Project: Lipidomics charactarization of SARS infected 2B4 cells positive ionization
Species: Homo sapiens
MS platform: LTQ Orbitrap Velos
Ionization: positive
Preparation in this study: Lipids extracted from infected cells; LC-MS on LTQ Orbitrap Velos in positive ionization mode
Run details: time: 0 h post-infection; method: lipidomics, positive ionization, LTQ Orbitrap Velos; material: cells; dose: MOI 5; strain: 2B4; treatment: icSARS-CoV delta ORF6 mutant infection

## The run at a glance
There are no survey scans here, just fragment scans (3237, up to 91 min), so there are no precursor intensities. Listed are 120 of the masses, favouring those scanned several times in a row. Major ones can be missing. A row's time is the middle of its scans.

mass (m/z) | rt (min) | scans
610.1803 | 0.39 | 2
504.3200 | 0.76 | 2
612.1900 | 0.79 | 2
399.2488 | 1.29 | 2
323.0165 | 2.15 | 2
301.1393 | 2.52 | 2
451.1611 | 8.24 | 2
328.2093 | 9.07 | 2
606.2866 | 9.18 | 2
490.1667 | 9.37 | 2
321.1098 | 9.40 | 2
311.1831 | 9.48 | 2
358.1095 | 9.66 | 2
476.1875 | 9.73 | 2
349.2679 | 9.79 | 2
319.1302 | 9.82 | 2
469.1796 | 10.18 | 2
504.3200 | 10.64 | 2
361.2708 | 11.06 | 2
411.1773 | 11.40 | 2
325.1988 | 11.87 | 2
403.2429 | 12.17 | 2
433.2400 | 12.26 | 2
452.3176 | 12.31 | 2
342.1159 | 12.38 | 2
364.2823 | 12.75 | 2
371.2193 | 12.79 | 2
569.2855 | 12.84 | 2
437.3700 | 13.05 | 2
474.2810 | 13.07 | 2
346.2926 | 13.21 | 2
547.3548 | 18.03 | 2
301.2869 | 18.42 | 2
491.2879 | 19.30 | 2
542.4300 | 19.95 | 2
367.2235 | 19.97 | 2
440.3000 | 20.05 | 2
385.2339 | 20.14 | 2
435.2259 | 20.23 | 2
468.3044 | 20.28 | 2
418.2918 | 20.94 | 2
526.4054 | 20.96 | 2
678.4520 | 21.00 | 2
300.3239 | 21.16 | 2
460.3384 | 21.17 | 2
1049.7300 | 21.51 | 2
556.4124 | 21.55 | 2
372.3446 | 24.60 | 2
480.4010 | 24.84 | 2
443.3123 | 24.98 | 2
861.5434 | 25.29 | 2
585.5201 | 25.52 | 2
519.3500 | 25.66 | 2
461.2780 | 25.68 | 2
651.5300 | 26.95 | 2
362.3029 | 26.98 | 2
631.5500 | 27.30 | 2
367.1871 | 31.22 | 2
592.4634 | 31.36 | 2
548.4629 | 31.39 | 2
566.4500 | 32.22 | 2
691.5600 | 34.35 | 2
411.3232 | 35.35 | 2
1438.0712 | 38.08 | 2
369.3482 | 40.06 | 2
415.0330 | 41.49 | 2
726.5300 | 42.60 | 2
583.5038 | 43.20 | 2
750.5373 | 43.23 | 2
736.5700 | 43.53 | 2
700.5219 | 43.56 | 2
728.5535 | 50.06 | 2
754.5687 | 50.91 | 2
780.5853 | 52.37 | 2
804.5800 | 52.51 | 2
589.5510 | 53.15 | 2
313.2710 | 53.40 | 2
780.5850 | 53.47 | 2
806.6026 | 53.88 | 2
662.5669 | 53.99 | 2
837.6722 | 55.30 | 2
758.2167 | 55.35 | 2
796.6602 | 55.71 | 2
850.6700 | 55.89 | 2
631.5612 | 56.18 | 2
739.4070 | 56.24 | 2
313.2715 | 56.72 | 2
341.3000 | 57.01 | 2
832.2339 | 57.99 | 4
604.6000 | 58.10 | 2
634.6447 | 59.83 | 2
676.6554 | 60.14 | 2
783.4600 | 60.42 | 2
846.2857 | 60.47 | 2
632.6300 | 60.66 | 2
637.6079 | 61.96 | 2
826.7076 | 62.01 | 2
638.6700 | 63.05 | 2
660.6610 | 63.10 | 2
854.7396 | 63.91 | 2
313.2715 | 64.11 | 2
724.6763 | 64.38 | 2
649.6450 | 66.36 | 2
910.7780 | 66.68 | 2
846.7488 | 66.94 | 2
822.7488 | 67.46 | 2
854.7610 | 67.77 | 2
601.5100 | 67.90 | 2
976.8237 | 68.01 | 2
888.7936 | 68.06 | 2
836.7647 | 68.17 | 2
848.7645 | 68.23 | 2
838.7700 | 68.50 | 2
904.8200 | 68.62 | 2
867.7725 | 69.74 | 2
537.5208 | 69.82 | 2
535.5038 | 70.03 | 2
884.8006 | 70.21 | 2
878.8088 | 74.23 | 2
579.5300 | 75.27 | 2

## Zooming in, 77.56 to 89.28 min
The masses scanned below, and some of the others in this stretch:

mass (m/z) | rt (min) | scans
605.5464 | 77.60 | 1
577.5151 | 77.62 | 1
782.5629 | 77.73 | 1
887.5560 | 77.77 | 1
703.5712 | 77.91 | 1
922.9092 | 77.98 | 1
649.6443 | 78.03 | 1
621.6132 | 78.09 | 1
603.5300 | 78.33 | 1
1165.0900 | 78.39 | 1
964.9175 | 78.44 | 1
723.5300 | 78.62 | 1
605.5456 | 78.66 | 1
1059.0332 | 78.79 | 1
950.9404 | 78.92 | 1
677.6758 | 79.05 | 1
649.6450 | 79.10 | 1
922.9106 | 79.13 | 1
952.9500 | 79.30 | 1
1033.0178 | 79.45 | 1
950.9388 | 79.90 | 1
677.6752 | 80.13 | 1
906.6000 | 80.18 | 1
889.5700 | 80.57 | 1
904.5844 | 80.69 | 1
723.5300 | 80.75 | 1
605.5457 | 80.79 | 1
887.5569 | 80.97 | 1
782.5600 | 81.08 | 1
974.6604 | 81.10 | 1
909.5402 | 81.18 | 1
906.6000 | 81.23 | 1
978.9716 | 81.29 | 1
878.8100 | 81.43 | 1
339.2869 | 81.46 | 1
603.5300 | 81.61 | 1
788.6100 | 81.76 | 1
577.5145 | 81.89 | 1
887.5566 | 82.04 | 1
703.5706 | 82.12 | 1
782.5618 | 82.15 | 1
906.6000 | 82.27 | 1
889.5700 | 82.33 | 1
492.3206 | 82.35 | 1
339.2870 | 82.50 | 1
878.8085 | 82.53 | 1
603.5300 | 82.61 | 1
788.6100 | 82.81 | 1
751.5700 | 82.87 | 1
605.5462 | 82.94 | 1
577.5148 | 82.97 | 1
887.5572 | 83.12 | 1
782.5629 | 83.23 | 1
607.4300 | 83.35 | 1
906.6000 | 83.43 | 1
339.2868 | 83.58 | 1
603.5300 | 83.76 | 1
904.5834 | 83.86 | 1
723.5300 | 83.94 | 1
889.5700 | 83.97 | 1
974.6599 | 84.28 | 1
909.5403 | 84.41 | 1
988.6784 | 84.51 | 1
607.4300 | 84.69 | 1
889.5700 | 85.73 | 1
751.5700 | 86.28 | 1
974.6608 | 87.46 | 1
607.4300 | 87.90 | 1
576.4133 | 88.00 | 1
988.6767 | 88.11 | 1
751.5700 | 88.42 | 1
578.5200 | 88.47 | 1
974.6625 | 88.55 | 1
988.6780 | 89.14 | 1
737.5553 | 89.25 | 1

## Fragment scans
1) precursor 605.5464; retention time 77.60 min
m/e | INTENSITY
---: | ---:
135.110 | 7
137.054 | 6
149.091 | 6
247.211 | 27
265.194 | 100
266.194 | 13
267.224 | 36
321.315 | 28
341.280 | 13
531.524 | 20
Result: Tentative composition C39H73O4+.
Peaks: 265.194: C20H25+; 321.315: C22H41O+

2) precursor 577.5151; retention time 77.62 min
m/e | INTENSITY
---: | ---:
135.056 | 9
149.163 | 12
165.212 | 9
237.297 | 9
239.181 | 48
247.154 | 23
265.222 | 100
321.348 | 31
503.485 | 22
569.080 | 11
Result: Tentative composition C37H69O4+. A better scan would help confirm this.

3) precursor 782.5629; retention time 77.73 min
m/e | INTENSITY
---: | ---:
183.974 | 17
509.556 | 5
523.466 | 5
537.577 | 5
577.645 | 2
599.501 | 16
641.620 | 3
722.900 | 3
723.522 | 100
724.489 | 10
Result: Tentative composition C44H81NO8P+. A better scan would help confirm this.

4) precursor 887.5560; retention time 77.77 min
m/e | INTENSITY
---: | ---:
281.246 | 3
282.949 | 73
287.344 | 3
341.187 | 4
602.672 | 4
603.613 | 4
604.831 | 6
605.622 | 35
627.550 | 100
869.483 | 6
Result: The ion is C45H85NaO13P+. A better scan would help confirm this.

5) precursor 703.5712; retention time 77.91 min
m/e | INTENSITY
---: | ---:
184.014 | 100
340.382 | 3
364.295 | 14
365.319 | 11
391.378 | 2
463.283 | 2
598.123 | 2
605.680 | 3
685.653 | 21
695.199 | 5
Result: Formula candidates: C39H80N2O6P+ 0.12. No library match.

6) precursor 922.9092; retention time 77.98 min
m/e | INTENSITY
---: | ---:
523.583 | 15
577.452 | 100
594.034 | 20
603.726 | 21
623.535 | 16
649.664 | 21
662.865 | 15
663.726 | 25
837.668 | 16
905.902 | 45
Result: Tentative composition C59H120NO5+. A better scan would help confirm this. Much of the strong signal is not assigned to this ion.

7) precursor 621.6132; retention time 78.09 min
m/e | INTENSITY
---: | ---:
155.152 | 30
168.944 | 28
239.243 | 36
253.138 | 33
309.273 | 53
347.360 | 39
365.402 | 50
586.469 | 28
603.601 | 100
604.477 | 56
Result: Tentative composition C41H81O3+.

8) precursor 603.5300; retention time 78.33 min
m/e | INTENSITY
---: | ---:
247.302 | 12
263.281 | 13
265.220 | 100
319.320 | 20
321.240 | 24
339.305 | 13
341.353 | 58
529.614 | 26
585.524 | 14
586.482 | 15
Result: Tentative composition C39H71O4+.

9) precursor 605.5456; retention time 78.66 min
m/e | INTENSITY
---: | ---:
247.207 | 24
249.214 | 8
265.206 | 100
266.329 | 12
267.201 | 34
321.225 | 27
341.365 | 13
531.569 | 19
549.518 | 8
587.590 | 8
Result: The ion is C39H73O4+. A better scan would help confirm this.

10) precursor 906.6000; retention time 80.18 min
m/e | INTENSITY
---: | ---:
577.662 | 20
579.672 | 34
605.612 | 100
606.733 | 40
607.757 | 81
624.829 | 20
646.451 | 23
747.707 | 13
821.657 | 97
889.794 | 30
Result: Tentative composition C47H89NO13P+. Much of the strong signal is not assigned to this ion.

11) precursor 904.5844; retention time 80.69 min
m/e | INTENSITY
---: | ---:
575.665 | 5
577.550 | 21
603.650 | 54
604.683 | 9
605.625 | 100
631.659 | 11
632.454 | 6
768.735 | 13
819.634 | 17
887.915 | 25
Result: Tentative composition C47H87NO13P+.

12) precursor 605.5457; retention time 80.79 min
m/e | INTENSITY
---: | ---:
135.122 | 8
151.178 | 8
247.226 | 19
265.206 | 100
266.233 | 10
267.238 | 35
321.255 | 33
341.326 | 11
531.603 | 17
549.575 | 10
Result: Tentative composition C39H73O4+.

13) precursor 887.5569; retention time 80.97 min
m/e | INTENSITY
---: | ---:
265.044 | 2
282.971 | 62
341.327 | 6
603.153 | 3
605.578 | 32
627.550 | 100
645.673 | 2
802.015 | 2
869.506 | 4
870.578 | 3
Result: Ion C47H84O13P+, likely [M+H]+ of C47H83O13P; structure open. Likely class: Glycerophospholipids. A better scan would help confirm this.
Peaks: 627.550: C38H75O6+

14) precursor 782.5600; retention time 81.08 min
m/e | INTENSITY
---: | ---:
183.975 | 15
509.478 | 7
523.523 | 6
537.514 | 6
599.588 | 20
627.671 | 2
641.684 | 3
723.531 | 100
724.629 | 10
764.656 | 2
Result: The ion is C42H82NNaO8P+. A better scan would help confirm this.

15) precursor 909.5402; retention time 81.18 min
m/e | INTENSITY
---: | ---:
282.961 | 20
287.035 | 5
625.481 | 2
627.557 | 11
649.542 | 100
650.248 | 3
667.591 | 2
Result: Tentative composition C47H83NaO13P+. A better scan would help confirm this.
Peaks: 287.035: C9H12NaO9+

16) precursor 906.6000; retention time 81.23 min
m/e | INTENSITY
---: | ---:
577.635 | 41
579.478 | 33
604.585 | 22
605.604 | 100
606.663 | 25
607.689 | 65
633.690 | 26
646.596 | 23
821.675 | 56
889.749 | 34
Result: Tentative composition C47H89NO13P+. This ion alone may not settle the call.

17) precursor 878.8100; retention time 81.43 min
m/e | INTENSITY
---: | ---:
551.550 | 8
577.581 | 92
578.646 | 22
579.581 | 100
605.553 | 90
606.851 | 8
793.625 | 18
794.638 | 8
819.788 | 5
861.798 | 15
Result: Tentative composition C55H108NO6+.

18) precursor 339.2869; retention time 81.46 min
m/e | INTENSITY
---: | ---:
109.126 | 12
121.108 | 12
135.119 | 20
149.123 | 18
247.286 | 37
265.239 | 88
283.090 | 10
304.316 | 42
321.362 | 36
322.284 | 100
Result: Tentative composition C21H39O3+. Much of the strong signal is not assigned to this ion.

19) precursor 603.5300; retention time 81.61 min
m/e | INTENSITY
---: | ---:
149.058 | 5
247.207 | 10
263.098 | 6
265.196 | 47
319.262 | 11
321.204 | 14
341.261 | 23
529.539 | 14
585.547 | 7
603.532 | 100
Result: The ion is C39H71O4+. A better scan would help confirm this.

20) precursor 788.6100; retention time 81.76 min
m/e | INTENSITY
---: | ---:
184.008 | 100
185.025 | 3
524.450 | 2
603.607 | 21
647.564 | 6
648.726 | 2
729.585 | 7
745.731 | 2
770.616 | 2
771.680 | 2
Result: Tentative composition C44H87NO8P+. A better scan would help confirm this.

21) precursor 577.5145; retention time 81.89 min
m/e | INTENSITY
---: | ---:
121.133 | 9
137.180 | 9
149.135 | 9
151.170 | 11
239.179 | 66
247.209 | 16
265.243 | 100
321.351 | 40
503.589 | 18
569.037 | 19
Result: Tentative composition C37H69O4+.

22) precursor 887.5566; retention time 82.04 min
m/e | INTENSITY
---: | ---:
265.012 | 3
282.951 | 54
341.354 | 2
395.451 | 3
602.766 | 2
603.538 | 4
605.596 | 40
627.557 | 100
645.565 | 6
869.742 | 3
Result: A weak lead: PI 38:4, C47H83O13P, [M+H]+. A better scan would help confirm this.
Peaks: 605.596: C44H77+; 645.565: C38H77O7+

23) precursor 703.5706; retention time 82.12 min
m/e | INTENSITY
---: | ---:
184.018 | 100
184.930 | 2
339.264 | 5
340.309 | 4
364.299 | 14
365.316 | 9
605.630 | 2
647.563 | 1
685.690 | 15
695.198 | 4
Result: Formula candidates: C39H80N2O6P+ 0.12. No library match.

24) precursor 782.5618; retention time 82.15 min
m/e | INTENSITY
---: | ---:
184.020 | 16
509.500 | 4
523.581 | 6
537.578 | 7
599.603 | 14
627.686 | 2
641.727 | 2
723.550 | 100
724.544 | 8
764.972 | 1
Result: Likely the lipid PC 34:1 (C42H82NO8P, [M+Na]+). A better scan would help confirm this.
Peaks: 184.020: C5H7NNaO5+

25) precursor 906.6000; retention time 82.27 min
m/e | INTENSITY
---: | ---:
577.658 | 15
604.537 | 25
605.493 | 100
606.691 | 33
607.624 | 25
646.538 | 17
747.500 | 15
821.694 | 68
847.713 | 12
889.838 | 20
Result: Tentative composition C47H89NO13P+.
Peaks: 604.537: C35H75NO4P+; 605.493: C34H69O8+; 646.538: C40H72NO5+

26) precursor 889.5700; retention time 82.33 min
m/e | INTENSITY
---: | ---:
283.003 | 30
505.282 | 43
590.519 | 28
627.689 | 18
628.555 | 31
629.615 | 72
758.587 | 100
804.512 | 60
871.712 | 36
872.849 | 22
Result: A weak lead: PI 38:3, C47H85O13P, [M+H]+. This ion alone may not settle the call.
Peaks: 283.003: C4H12O12P+; 628.555: C45H72O+•; 804.512: C42H77O12P+•

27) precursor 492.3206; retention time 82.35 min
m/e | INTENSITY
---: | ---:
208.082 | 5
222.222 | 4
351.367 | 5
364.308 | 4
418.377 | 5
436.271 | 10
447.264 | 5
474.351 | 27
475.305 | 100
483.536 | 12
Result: Tentative composition C28H47NO4P+. This ion alone may not settle the call. Much of the strong signal is not assigned to this ion.

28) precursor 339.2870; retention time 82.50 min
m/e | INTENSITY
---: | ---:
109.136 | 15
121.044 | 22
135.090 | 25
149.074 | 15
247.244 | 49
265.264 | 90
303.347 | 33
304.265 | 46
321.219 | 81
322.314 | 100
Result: The ion is C21H39O3+. A better scan would help confirm this. Much of the strong signal is not assigned to this ion.

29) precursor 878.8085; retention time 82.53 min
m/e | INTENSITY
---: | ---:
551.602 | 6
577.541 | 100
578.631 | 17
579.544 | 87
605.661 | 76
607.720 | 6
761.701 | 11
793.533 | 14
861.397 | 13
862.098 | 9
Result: The ion is C55H108NO6+. A better scan would help confirm this.

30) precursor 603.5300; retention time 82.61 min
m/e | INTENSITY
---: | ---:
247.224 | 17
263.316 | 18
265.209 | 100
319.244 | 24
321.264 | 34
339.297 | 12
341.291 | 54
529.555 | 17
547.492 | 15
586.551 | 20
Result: Tentative composition C39H71O4+.

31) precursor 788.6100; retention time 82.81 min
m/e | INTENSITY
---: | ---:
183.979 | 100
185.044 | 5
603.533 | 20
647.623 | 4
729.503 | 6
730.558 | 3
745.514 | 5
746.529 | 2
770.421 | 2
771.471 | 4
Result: Tentative composition C44H87NO8P+.
Peaks: 185.044: C8H9O5+

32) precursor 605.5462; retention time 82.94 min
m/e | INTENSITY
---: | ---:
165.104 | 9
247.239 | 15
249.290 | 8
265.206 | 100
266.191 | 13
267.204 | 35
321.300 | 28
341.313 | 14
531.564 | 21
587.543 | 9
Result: Tentative composition C39H73O4+. A better scan would help confirm this.

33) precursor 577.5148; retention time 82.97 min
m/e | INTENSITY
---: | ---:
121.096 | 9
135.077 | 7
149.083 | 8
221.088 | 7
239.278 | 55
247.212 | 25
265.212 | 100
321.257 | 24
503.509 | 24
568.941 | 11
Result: Tentative composition C37H69O4+. A better scan would help confirm this. Much of the strong signal is not assigned to this ion.

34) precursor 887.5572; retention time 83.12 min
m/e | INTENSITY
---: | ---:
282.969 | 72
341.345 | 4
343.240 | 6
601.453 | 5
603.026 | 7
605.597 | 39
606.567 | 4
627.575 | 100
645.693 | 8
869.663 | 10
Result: Tentative composition C47H84O13P+. A better scan would help confirm this.
Peaks: 343.240: C26H31+; 601.453: C34H66O6P+; 605.597: C44H77+

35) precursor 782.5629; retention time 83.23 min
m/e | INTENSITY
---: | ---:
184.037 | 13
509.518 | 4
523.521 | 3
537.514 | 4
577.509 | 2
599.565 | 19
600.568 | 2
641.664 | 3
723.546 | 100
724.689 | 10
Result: Likely the lipid PC 34:1 (C42H82NO8P, [M+Na]+). A better scan would help confirm this.

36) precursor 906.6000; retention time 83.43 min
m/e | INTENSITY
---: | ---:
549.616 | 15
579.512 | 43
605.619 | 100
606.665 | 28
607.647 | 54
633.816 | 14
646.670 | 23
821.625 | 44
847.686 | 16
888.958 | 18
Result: Tentative composition C47H89NO13P+. This ion alone may not settle the call.
Peaks: 605.619: C41H81O2+

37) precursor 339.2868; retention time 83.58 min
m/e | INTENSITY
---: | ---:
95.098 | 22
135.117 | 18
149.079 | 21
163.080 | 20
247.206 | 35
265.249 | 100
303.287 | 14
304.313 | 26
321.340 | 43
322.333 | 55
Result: The ion is C21H39O3+. A better scan would help confirm this. Much of the strong signal is not assigned to this ion.

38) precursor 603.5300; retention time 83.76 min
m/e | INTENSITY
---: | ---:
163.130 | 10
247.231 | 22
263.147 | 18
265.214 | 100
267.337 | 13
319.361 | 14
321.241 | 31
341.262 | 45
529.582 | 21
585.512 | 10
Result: Tentative composition C39H71O4+.

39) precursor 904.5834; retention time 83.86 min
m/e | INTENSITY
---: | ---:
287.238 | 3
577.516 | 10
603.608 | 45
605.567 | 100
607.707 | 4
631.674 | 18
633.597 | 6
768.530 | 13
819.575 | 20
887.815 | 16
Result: Tentative composition C47H87NO13P+.

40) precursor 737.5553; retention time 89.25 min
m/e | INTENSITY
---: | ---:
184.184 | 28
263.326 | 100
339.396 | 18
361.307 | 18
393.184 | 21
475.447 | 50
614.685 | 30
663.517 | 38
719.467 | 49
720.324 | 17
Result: No formula scored well. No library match.

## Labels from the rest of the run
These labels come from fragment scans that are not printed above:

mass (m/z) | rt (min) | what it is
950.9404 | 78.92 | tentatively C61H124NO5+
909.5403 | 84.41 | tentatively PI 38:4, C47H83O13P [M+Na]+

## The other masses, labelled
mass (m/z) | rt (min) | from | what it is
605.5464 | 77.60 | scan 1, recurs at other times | tentatively C39H73O4+ (perhaps background, or a peak's tail)
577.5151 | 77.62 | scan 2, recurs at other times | tentatively C37H69O4+ (perhaps background, or a peak's tail)
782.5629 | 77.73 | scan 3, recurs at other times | tentatively C44H81NO8P+ (perhaps background, or a peak's tail)
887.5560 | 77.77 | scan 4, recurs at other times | probably C45H85NaO13P+ (perhaps background, or a peak's tail)
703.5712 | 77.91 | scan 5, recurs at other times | unlabelled (perhaps background, or a peak's tail)
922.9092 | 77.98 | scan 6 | tentatively C59H120NO5+ (the spectrum may be mixed)
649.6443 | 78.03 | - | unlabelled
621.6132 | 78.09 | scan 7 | tentatively C41H81O3+
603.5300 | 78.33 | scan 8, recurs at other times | tentatively C39H71O4+ (perhaps background, or a peak's tail)
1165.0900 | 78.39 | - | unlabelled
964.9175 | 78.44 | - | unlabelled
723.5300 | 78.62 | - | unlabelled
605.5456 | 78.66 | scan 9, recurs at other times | probably C39H73O4+ (perhaps background, or a peak's tail)
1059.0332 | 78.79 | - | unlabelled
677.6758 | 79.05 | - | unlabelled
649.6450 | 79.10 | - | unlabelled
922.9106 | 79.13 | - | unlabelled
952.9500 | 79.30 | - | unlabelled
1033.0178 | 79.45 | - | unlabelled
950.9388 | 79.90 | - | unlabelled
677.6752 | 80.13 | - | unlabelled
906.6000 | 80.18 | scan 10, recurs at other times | tentatively C47H89NO13P+ (the spectrum may be mixed) (perhaps background, or a peak's tail)
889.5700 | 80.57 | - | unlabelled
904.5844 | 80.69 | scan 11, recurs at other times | tentatively C47H87NO13P+ (perhaps background, or a peak's tail)
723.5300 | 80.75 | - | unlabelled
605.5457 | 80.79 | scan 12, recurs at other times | tentatively C39H73O4+ (perhaps background, or a peak's tail)
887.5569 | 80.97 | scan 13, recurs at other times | probably C47H83O13P [M+H]+ (perhaps background, or a peak's tail)
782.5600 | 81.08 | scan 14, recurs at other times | probably C42H82NNaO8P+ (perhaps background, or a peak's tail)
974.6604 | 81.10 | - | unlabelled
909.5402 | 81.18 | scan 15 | tentatively C47H83NaO13P+
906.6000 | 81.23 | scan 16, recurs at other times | tentatively C47H89NO13P+ (perhaps background, or a peak's tail)
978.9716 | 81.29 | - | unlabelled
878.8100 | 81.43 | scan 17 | tentatively C55H108NO6+
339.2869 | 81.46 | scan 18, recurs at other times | tentatively C21H39O3+ (the spectrum may be mixed) (perhaps background, or a peak's tail)
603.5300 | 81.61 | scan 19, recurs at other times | probably C39H71O4+ (perhaps background, or a peak's tail)
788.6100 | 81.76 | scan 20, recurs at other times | tentatively C44H87NO8P+ (perhaps background, or a peak's tail)
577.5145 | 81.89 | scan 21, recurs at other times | tentatively C37H69O4+ (perhaps background, or a peak's tail)
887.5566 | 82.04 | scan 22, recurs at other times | tentatively PI 38:4, C47H83O13P [M+H]+ (perhaps background, or a peak's tail)
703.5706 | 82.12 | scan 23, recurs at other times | unlabelled (perhaps background, or a peak's tail)
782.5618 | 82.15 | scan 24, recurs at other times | likely PC 34:1, C42H82NO8P [M+Na]+ (perhaps background, or a peak's tail)
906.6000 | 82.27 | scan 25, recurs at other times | tentatively C47H89NO13P+ (perhaps background, or a peak's tail)
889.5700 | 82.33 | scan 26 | tentatively PI 38:3, C47H85O13P [M+H]+
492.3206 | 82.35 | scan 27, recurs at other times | tentatively C28H47NO4P+ (the spectrum may be mixed) (perhaps background, or a peak's tail)
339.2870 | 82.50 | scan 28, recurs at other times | probably C21H39O3+ (the spectrum may be mixed) (perhaps background, or a peak's tail)
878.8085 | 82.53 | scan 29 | probably C55H108NO6+
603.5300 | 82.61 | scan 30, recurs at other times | tentatively C39H71O4+ (perhaps background, or a peak's tail)
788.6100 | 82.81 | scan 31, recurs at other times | tentatively C44H87NO8P+ (perhaps background, or a peak's tail)
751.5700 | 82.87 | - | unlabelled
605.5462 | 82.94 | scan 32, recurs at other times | tentatively C39H73O4+ (perhaps background, or a peak's tail)
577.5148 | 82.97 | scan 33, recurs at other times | tentatively C37H69O4+ (the spectrum may be mixed) (perhaps background, or a peak's tail)
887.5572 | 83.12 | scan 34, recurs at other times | tentatively C47H84O13P+ (perhaps background, or a peak's tail)
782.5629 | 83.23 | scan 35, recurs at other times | likely PC 34:1, C42H82NO8P [M+Na]+ (perhaps background, or a peak's tail)
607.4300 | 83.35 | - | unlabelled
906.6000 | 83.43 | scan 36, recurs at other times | tentatively C47H89NO13P+ (perhaps background, or a peak's tail)
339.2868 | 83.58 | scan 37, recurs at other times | probably C21H39O3+ (the spectrum may be mixed) (perhaps background, or a peak's tail)
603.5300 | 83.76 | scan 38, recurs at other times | tentatively C39H71O4+ (perhaps background, or a peak's tail)
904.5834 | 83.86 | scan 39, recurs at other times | tentatively C47H87NO13P+ (perhaps background, or a peak's tail)
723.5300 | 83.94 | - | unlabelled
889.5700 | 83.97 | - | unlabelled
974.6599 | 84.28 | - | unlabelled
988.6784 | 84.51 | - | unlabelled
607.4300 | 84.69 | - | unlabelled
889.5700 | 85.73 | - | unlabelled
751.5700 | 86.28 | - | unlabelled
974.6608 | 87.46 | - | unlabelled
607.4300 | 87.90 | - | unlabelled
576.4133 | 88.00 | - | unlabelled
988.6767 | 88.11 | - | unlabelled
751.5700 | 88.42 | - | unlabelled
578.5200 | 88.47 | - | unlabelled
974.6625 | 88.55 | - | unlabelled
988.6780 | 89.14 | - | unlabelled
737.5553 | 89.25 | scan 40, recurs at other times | unlabelled (perhaps background, or a peak's tail)